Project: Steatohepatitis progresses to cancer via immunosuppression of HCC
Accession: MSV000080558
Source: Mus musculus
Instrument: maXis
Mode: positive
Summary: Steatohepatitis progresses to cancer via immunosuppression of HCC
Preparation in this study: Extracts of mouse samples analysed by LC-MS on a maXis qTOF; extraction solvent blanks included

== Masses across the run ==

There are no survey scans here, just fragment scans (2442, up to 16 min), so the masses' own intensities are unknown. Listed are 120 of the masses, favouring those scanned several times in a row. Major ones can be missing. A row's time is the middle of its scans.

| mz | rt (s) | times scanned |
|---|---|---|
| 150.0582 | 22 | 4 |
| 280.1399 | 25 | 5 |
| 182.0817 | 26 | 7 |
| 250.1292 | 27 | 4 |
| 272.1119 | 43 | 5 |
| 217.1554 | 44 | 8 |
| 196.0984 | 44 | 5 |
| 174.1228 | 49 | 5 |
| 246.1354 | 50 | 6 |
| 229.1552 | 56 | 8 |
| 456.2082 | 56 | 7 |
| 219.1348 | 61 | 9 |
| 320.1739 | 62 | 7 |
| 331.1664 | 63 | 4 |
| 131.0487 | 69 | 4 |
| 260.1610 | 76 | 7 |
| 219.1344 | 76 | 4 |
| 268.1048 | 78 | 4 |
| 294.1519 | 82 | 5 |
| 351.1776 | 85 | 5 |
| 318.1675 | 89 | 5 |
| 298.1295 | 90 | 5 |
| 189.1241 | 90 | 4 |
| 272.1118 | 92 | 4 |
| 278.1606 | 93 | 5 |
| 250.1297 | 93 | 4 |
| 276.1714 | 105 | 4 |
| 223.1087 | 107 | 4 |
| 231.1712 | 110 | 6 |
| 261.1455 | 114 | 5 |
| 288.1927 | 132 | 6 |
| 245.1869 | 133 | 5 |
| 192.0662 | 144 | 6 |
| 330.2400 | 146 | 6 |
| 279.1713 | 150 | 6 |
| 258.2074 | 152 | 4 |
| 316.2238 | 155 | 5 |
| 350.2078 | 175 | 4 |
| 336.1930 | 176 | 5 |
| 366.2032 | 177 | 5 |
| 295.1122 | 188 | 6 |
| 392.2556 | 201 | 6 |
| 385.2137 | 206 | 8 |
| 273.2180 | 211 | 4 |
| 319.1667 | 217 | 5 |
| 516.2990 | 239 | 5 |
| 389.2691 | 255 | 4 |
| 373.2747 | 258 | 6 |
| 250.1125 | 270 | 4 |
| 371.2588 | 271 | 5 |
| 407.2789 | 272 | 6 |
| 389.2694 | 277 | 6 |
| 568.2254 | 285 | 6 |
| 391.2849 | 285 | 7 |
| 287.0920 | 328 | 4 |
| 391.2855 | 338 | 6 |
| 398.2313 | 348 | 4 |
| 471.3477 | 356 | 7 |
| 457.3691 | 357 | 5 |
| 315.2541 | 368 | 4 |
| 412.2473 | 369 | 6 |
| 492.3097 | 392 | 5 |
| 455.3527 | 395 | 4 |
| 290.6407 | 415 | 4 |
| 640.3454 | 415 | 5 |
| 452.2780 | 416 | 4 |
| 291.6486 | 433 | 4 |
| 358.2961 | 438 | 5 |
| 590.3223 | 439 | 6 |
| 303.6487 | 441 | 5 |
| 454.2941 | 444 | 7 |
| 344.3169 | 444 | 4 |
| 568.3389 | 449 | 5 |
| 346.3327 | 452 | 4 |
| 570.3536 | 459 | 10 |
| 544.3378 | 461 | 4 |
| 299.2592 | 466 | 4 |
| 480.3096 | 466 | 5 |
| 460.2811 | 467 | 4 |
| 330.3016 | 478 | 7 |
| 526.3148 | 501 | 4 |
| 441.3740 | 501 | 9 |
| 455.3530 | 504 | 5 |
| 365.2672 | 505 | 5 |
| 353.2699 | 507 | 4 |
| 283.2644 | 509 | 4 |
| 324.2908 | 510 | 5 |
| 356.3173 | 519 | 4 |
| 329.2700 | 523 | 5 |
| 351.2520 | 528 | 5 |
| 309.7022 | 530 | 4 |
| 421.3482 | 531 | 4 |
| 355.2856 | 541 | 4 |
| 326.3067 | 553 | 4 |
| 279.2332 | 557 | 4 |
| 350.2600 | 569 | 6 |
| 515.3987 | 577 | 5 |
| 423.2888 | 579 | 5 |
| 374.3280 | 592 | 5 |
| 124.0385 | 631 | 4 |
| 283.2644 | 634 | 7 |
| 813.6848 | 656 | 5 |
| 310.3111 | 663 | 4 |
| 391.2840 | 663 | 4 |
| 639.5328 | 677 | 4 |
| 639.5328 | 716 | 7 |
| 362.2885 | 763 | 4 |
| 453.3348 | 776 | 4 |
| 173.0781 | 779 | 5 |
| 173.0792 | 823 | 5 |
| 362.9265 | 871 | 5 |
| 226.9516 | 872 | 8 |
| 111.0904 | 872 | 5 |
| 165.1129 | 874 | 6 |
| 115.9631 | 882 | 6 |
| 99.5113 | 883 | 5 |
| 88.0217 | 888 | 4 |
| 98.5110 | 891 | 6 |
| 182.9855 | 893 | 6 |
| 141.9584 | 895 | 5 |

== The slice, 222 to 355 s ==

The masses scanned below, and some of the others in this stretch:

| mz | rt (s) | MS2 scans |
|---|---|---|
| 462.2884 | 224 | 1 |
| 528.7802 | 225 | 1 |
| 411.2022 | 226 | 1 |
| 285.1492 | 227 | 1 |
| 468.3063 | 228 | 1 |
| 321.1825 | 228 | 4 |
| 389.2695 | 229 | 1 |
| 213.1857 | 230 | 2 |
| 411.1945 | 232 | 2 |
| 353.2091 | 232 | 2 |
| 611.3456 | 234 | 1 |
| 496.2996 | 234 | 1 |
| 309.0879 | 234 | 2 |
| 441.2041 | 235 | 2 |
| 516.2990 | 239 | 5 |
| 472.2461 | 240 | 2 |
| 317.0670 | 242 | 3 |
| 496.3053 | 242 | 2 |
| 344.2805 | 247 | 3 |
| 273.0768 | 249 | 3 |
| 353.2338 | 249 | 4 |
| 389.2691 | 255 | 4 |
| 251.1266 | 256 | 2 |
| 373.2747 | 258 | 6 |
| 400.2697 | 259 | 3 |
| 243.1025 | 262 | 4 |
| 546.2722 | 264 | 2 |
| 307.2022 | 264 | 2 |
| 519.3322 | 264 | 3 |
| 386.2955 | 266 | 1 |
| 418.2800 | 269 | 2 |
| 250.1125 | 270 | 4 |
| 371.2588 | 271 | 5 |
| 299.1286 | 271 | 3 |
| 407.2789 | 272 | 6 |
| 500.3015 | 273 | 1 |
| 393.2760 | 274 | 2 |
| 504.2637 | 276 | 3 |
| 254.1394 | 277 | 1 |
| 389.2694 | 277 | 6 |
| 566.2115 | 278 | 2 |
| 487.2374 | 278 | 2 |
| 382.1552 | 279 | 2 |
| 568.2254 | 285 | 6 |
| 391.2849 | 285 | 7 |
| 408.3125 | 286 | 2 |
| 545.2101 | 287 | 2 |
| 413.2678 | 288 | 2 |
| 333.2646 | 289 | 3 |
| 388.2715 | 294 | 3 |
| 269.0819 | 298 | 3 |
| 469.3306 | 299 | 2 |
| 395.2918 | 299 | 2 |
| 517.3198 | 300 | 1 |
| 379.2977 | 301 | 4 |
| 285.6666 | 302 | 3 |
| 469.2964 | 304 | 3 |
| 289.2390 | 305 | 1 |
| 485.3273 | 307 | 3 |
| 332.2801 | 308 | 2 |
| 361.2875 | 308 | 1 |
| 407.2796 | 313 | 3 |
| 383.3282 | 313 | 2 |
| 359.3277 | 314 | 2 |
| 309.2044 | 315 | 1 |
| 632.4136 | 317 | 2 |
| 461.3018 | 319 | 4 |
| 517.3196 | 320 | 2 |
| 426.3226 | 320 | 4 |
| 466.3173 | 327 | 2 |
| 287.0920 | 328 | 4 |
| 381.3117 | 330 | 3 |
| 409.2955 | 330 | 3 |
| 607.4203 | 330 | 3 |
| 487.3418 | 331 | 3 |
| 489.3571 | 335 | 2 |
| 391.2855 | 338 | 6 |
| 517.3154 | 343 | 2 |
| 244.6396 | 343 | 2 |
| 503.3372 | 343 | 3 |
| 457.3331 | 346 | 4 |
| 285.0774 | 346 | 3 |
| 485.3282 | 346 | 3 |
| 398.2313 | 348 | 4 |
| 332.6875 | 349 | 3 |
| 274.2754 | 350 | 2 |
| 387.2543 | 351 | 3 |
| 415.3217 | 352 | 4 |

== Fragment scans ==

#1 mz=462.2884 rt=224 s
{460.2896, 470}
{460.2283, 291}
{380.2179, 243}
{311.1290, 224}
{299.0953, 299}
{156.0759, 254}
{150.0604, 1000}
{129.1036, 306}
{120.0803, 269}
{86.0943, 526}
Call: Fragments with one fitting formula: 156.0759 C6H10N3O2+, 120.0803 C8H10N+. Often a marker: 120.0803 (phenylalanine immonium); isomers are possible.

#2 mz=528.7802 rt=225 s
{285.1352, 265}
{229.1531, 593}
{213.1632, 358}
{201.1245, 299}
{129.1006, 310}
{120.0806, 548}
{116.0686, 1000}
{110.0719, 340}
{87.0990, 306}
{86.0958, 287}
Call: Fragments with one fitting formula: 120.0806 C8H10N+, 86.0958 C5H12N+. Often a marker: 120.0806 (phenylalanine immonium), 86.0958 (leucine or isoleucine immonium); isomers are possible.

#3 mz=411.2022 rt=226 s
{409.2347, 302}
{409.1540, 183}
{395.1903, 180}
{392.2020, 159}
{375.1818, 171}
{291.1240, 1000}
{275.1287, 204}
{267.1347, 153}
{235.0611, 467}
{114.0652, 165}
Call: Ion formula probably C21H31O8+. This scan alone may not settle the call.

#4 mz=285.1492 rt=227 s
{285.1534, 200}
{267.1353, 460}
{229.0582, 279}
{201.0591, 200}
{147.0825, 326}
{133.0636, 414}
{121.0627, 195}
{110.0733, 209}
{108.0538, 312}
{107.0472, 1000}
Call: Ion formula probably C18H21O3+. Some main peaks are unassigned, so the spectrum may be mixed.

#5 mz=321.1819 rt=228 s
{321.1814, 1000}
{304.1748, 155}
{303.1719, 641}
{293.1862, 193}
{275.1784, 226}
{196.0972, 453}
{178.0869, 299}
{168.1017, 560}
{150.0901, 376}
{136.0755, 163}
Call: Likely formula C17H24N2O4 ([M+H]+, ion C17H25N2O4+). This scan alone may not settle the call.
Peak formulas, by exact mass: 136.0755 C8H10NO+; 150.0901 C9H12NO+; 168.1017 C9H14NO2+; 178.0869 C10H12NO2+; 196.0972 C10H14NO3+; 293.1862 C16H25N2O3+ (CO lost); 321.1814 precursor

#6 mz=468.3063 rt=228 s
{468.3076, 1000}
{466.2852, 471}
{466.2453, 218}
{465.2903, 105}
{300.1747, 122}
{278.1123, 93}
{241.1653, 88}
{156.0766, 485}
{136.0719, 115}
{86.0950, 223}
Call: Ion formula probably C24H42N3O6+. This scan alone may not settle the call.

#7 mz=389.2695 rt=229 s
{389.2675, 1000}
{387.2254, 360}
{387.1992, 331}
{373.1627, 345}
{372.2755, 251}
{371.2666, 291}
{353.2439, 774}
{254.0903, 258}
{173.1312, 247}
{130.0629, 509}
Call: Ion formula probably C24H37O4+. Some main peaks are unassigned, so the spectrum may be mixed.

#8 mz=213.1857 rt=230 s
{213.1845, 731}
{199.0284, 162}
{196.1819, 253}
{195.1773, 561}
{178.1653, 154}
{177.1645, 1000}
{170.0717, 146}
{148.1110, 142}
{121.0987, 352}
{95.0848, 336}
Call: Likely formula C13H24O2 ([M+H]+, ion C13H25O2+).

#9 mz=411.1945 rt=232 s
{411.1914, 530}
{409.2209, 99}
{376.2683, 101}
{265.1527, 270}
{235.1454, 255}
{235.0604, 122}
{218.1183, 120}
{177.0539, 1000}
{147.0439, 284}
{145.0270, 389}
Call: [M+H]+ of C23H26N2O5; best candidate, uncertain: COc1cc(C=CC(=O)NCCCCNC(=O)C=Cc2ccc(O)cc2)ccc1O. This scan alone may not settle the call.
Structure candidates for C23H26N2O5 [M+H]+, most likely first: COc1cc(C=CC(=O)NCCCCNC(=O)C=Cc2ccc(O)cc2)ccc1O, p=67%; Coumaroyl feruloylputrescine, COc1cc(C=CC(=O)N(CCCCN)C(=O)C=Cc2ccc(O)cc2)ccc1O, p=7%; not listed, p=26%
Peak formulas, by exact mass: 147.0439 C9H7O2+; 177.0539 C10H9O3+; 218.1183 C13H16NO2+; 235.0604 C12H11O5+; 411.1914 precursor

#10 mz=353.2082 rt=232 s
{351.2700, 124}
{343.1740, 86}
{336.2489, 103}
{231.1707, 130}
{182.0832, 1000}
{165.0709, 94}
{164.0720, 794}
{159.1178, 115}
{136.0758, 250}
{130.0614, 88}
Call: Ion formula probably C18H29N2O5+.
Structure candidates for C18H28N2O5 [M+H]+, most likely first: CC(C)(C)OC(=O)NC(C=CC(=O)OC1CCC1)CC1CCNC1=O, p=21%; not listed, p=79%
Peak formulas, by exact mass: 136.0758 C8H10NO+; 182.0832 C12H10N2+•; 231.1707 C11H23N2O3+

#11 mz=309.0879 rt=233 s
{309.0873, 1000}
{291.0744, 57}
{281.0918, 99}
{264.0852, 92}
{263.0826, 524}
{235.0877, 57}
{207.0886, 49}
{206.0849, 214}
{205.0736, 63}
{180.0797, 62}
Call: [M+H]+ of C17H12N2O4, probably Flazin, O=C(O)c1cc2c([nH]c3ccccc32)c(-c2ccc(CO)o2)n1. Likely class: Harmala alkaloids.
Structure candidates for C17H12N2O4 [M+H]+, most likely first: Flazin, O=C(O)c1cc2c([nH]c3ccccc32)c(-c2ccc(CO)o2)n1, p=79%; not listed, p=21%
Peak formulas, by exact mass: 180.0797 C13H10N+; 263.0826 C16H11N2O2+ (CH2O2 lost); 281.0918 C16H13N2O3+ (CO lost); 291.0744 C17H11N2O3+ (H2O lost); 309.0873 precursor

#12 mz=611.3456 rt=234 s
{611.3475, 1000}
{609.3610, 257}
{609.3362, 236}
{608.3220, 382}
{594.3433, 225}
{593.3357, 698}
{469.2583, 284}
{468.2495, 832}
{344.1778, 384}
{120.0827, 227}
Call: Formula candidates: C33H47N4O7+ 0.15.

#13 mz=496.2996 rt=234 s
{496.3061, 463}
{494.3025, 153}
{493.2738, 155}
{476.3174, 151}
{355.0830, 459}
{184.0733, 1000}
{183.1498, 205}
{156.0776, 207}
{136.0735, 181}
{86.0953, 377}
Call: Unassigned.

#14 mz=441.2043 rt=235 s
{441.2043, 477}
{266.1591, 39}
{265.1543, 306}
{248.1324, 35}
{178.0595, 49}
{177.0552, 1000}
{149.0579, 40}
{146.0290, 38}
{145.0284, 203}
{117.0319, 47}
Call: [M+H]+ of C24H28N2O6: Diferuloyl putrescine, COc1cc(C=CC(=O)NCCCCNC(=O)C=Cc2ccc(O)c(OC)c2)ccc1O. Likely class: Cinnamic acids and derivatives.
Structure candidates for C24H28N2O6 [M+H]+, most likely first: Diferuloyl putrescine, COc1cc(C=CC(=O)NCCCCNC(=O)C=Cc2ccc(O)c(OC)c2)ccc1O, p=92%; not listed, p=8%
Peak formulas, by exact mass: 145.0284 C9H5O2+; 177.0552 C10H9O3+ feruloyl acylium; 265.1543 C14H21N2O3+; 441.2043 precursor

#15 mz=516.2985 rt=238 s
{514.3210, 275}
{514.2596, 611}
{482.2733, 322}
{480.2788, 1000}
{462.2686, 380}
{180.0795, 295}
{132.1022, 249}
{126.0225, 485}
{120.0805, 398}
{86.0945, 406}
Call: Likely formula C26H45NO7S ([M+H]+, ion C26H46NO7S+). This scan alone may not settle the call.
Structure candidates for C26H45NO7S [M+H]+, most likely first: taurohyocholic acid, CC(CCC(=O)NCCS(=O)(=O)O)C1CCC2C3C(O)C(O)C4CC(O)CCC4(C)C3CCC12C, p=9%; CC(CCC(=O)NCCS(=O)(=O)O)C1CCC2C3(O)CCC4CC(O)CCC4(C)C3CC(O)C12C, p=5%; not listed, p=86%
Peak formulas, by exact mass: 120.0805 C8H10N+; 126.0225 C2H8NO3S+; 132.1022 C6H14NO2+; 180.0795 C13H10N+; 462.2686 C26H40NO4S+ (3 H2O lost); 480.2788 C26H42NO5S+ (2 H2O lost)

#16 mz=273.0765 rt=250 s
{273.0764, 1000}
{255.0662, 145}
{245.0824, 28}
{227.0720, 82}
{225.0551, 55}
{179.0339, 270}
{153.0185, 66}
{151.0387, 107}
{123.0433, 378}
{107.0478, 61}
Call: [M+H]+ of C15H12O5; best candidate, uncertain: BIDD:ER0071, O=C1c2c(O)cc(O)cc2OCC1c1ccc(O)cc1.
Structure candidates for C15H12O5 [M+H]+, most likely first: BIDD:ER0071, O=C1c2c(O)cc(O)cc2OCC1c1ccc(O)cc1, p=52%; 6-Hydroxydihydrodaidzein, O=C1c2cc(O)c(O)cc2OCC1c1ccc(O)cc1, p=18%; 8-Hydroxydihydrodaidzein, O=C1c2ccc(O)c(O)c2OCC1c1ccc(O)cc1, p=5%; 7,8-dihydroxy-3-(4-hydroxyphenyl)-3,4-dihydrochromen-2-one, O=C1Oc2c(ccc(O)c2O)CC1c1ccc(O)cc1, p=4%; not listed, p=21%
Peak formulas, by exact mass: 123.0433 C7H7O2+; 151.0387 C8H7O3+; 153.0185 C7H5O4+; 179.0339 C9H7O4+ (C6H6O lost); 225.0551 C14H9O3+ (CH4O2 lost); 255.0662 C15H11O4+ (H2O lost); 273.0764 precursor

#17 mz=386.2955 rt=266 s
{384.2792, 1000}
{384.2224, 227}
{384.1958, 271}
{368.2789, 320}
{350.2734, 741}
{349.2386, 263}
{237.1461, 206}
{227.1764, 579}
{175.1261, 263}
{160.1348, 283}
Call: Neutral losses: 2 H2O to 350.2734.

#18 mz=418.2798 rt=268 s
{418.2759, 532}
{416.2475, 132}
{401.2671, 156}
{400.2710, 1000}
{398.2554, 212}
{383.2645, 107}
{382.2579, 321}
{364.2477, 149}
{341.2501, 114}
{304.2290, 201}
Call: Neutral losses: 2 H2O to 382.2579, 3 H2O to 364.2477. Formula candidates: C21H40NO7+ 0.79. If right, neutral C21H39NO7, [M+H]+. If C21H40NO7+: assigned ions: 400.2710 C21H38NO6+, 382.2579 C21H36NO5+, 364.2477 C21H34NO4+.

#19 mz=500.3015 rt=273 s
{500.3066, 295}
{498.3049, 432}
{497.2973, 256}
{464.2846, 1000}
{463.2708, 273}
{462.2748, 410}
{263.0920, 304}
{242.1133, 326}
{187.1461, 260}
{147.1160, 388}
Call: Ion formula probably C29H42NO6+. This scan alone may not settle the call. Some main peaks are unassigned, so the spectrum may be mixed.

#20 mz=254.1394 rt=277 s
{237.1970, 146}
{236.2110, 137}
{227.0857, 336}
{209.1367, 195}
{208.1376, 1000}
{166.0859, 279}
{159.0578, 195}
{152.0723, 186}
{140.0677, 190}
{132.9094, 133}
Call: Ion formula probably C13H20NO4+. Some main peaks are unassigned, so the spectrum may be mixed.

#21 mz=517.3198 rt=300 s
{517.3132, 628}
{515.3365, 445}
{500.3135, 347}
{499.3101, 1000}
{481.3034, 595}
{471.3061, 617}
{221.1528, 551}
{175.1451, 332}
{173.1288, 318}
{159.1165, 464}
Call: Ion formula C30H45O7+; adduct and structure open. This scan alone may not settle the call.

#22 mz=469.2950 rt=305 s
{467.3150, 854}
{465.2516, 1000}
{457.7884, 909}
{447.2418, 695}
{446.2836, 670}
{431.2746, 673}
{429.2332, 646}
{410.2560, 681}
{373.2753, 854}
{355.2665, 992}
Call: No confident match or formula.

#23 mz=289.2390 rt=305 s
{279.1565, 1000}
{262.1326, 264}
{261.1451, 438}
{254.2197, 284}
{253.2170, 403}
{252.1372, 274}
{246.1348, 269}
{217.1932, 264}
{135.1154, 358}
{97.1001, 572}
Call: Ion formula C16H33O4+; adduct and structure open. This scan alone may not settle the call. Some main peaks are unassigned, so the spectrum may be mixed.

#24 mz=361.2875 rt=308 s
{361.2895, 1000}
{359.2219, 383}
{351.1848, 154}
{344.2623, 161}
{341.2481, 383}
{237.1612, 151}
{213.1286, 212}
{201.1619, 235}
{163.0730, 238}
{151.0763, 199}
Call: Unassigned.

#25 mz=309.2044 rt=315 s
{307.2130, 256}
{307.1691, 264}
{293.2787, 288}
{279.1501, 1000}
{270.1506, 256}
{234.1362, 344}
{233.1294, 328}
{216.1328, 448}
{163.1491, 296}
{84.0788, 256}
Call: Unknown.

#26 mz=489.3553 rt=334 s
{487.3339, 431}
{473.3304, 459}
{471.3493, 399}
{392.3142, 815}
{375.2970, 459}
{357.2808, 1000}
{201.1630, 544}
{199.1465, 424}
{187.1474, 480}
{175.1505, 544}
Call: Ion formula probably C30H49O5+. This scan alone may not settle the call.

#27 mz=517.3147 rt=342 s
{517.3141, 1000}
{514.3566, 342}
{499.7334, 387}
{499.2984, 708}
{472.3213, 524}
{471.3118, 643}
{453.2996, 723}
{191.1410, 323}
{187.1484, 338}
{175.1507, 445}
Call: Ion formula probably C30H45O7+. This scan alone may not settle the call.

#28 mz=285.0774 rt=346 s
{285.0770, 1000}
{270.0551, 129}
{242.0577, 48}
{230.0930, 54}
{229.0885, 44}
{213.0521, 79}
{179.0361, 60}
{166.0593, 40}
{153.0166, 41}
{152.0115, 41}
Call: Ion formula C16H13O5+; adduct and structure open.

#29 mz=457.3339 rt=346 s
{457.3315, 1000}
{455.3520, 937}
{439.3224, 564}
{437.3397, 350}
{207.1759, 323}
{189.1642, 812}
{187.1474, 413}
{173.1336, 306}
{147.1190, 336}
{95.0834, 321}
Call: Ion formula probably C29H45O4+.

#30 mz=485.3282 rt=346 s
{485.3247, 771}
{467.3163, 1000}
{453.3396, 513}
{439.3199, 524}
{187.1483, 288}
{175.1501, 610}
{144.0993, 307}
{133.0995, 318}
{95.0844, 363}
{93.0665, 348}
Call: Ion formula C30H45O5+; adduct and structure open. Some main peaks are unassigned, so the spectrum may be mixed.

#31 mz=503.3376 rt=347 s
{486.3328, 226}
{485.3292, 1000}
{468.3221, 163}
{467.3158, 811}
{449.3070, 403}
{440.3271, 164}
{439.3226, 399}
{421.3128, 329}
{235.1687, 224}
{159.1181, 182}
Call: Likely formula C30H46O6 ([M+H]+, ion C30H47O6+).

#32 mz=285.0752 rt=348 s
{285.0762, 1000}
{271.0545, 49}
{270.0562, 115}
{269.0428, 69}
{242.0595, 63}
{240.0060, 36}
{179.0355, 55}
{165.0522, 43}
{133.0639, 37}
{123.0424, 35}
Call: Ion formula probably C16H13O5+. This scan alone may not settle the call.

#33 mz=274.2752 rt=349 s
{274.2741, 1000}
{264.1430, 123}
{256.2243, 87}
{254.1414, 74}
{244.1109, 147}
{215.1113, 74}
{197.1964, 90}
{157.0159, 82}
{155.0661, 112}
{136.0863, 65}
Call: Ion formula probably C16H36NO2+. This scan alone may not settle the call.

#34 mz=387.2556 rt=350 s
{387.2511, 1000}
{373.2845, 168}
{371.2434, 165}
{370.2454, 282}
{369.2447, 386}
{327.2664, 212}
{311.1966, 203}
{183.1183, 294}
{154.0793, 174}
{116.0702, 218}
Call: Ion formula C24H35O4+; adduct and structure open. This scan alone may not settle the call.

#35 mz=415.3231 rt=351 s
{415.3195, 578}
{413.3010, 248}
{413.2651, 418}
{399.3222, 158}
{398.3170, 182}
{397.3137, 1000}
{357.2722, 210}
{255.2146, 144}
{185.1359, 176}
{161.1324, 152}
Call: Ion formula probably C27H43O3+.

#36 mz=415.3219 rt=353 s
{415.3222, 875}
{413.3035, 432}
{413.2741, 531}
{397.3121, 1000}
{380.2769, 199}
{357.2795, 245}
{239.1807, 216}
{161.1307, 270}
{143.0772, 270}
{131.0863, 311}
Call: Ion formula C27H43O3+; adduct and structure open. Some main peaks are unassigned, so the spectrum may be mixed.

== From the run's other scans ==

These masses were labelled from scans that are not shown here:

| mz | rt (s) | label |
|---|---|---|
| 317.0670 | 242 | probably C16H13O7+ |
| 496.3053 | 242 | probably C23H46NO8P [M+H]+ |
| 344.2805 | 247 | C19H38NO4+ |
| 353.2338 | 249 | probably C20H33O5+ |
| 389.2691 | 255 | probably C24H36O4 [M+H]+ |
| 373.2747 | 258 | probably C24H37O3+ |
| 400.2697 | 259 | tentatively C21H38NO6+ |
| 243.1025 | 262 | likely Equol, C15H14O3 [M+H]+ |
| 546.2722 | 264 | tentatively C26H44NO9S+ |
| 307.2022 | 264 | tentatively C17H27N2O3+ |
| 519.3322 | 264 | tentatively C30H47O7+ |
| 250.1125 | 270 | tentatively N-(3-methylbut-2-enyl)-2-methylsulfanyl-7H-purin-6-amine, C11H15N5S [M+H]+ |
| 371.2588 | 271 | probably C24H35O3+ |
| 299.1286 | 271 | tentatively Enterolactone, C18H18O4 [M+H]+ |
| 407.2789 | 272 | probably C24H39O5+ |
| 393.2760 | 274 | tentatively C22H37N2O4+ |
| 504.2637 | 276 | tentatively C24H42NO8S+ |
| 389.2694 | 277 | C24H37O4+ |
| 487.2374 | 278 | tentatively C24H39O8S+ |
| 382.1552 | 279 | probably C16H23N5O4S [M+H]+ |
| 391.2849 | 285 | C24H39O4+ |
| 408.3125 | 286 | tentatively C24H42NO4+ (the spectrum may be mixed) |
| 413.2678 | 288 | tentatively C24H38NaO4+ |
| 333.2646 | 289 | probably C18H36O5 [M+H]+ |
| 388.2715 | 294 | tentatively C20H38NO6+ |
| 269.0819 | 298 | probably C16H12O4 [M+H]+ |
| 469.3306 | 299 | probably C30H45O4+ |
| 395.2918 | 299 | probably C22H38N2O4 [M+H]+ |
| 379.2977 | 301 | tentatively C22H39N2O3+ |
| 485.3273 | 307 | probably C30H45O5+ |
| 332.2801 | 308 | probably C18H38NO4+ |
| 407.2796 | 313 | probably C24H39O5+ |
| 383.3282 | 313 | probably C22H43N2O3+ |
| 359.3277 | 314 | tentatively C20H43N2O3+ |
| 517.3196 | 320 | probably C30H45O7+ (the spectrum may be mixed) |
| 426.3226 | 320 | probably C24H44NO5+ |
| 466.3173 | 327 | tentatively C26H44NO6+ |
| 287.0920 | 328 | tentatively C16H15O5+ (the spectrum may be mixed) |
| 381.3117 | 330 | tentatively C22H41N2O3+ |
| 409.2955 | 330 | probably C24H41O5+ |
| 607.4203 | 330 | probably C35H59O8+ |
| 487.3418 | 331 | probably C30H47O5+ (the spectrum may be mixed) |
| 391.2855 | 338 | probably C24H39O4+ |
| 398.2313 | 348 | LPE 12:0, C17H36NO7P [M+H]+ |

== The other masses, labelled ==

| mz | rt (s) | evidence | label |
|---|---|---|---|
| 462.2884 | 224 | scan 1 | unknown |
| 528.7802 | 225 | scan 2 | unknown |
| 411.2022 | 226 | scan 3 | tentatively C21H31O8+ |
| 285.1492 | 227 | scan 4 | tentatively C18H21O3+ (the spectrum may be mixed) |
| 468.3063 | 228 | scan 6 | tentatively C24H42N3O6+ |
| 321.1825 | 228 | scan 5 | probably C17H24N2O4 [M+H]+ |
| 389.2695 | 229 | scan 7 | tentatively C24H37O4+ (the spectrum may be mixed) |
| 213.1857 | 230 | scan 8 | probably C13H24O2 [M+H]+ |
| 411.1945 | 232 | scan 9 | tentatively COc1cc(C=CC(=O)NCCCCNC(=O)C=Cc2ccc(O)cc2)ccc1O, C23H26N2O5 [M+H]+ |
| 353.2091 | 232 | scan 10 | tentatively C18H29N2O5+ |
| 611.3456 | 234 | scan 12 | unknown |
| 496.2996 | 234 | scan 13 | unknown |
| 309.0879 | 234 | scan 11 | likely Flazin, C17H12N2O4 [M+H]+ |
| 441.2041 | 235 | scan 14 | Diferuloyl putrescine, C24H28N2O6 [M+H]+ |
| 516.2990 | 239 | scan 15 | probably C26H45NO7S [M+H]+ |
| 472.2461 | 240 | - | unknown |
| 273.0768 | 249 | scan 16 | tentatively BIDD:ER0071, C15H12O5 [M+H]+ |
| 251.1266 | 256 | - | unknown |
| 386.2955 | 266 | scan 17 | unknown |
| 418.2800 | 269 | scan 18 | unknown |
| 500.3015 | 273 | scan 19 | tentatively C29H42NO6+ (the spectrum may be mixed) |
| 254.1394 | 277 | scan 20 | tentatively C13H20NO4+ (the spectrum may be mixed) |
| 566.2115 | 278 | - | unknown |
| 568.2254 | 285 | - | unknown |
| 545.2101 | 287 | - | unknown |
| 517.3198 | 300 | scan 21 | probably C30H45O7+ |
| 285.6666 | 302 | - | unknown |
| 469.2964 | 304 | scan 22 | unknown |
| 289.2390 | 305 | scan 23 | probably C16H33O4+ (the spectrum may be mixed) |
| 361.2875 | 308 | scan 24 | unknown |
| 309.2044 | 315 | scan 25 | unknown |
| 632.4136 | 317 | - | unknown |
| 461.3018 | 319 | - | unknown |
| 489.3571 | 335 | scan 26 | tentatively C30H49O5+ |
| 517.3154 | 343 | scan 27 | tentatively C30H45O7+ |
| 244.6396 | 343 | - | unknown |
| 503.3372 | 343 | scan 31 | probably C30H46O6 [M+H]+ |
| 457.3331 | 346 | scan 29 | tentatively C29H45O4+ |
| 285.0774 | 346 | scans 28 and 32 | probably C16H13O5+ |
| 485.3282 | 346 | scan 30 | probably C30H45O5+ (the spectrum may be mixed) |
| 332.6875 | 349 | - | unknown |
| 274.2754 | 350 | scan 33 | tentatively C16H36NO2+ |
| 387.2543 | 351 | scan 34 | probably C24H35O4+ |
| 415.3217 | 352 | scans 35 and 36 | tentatively C27H43O3+ |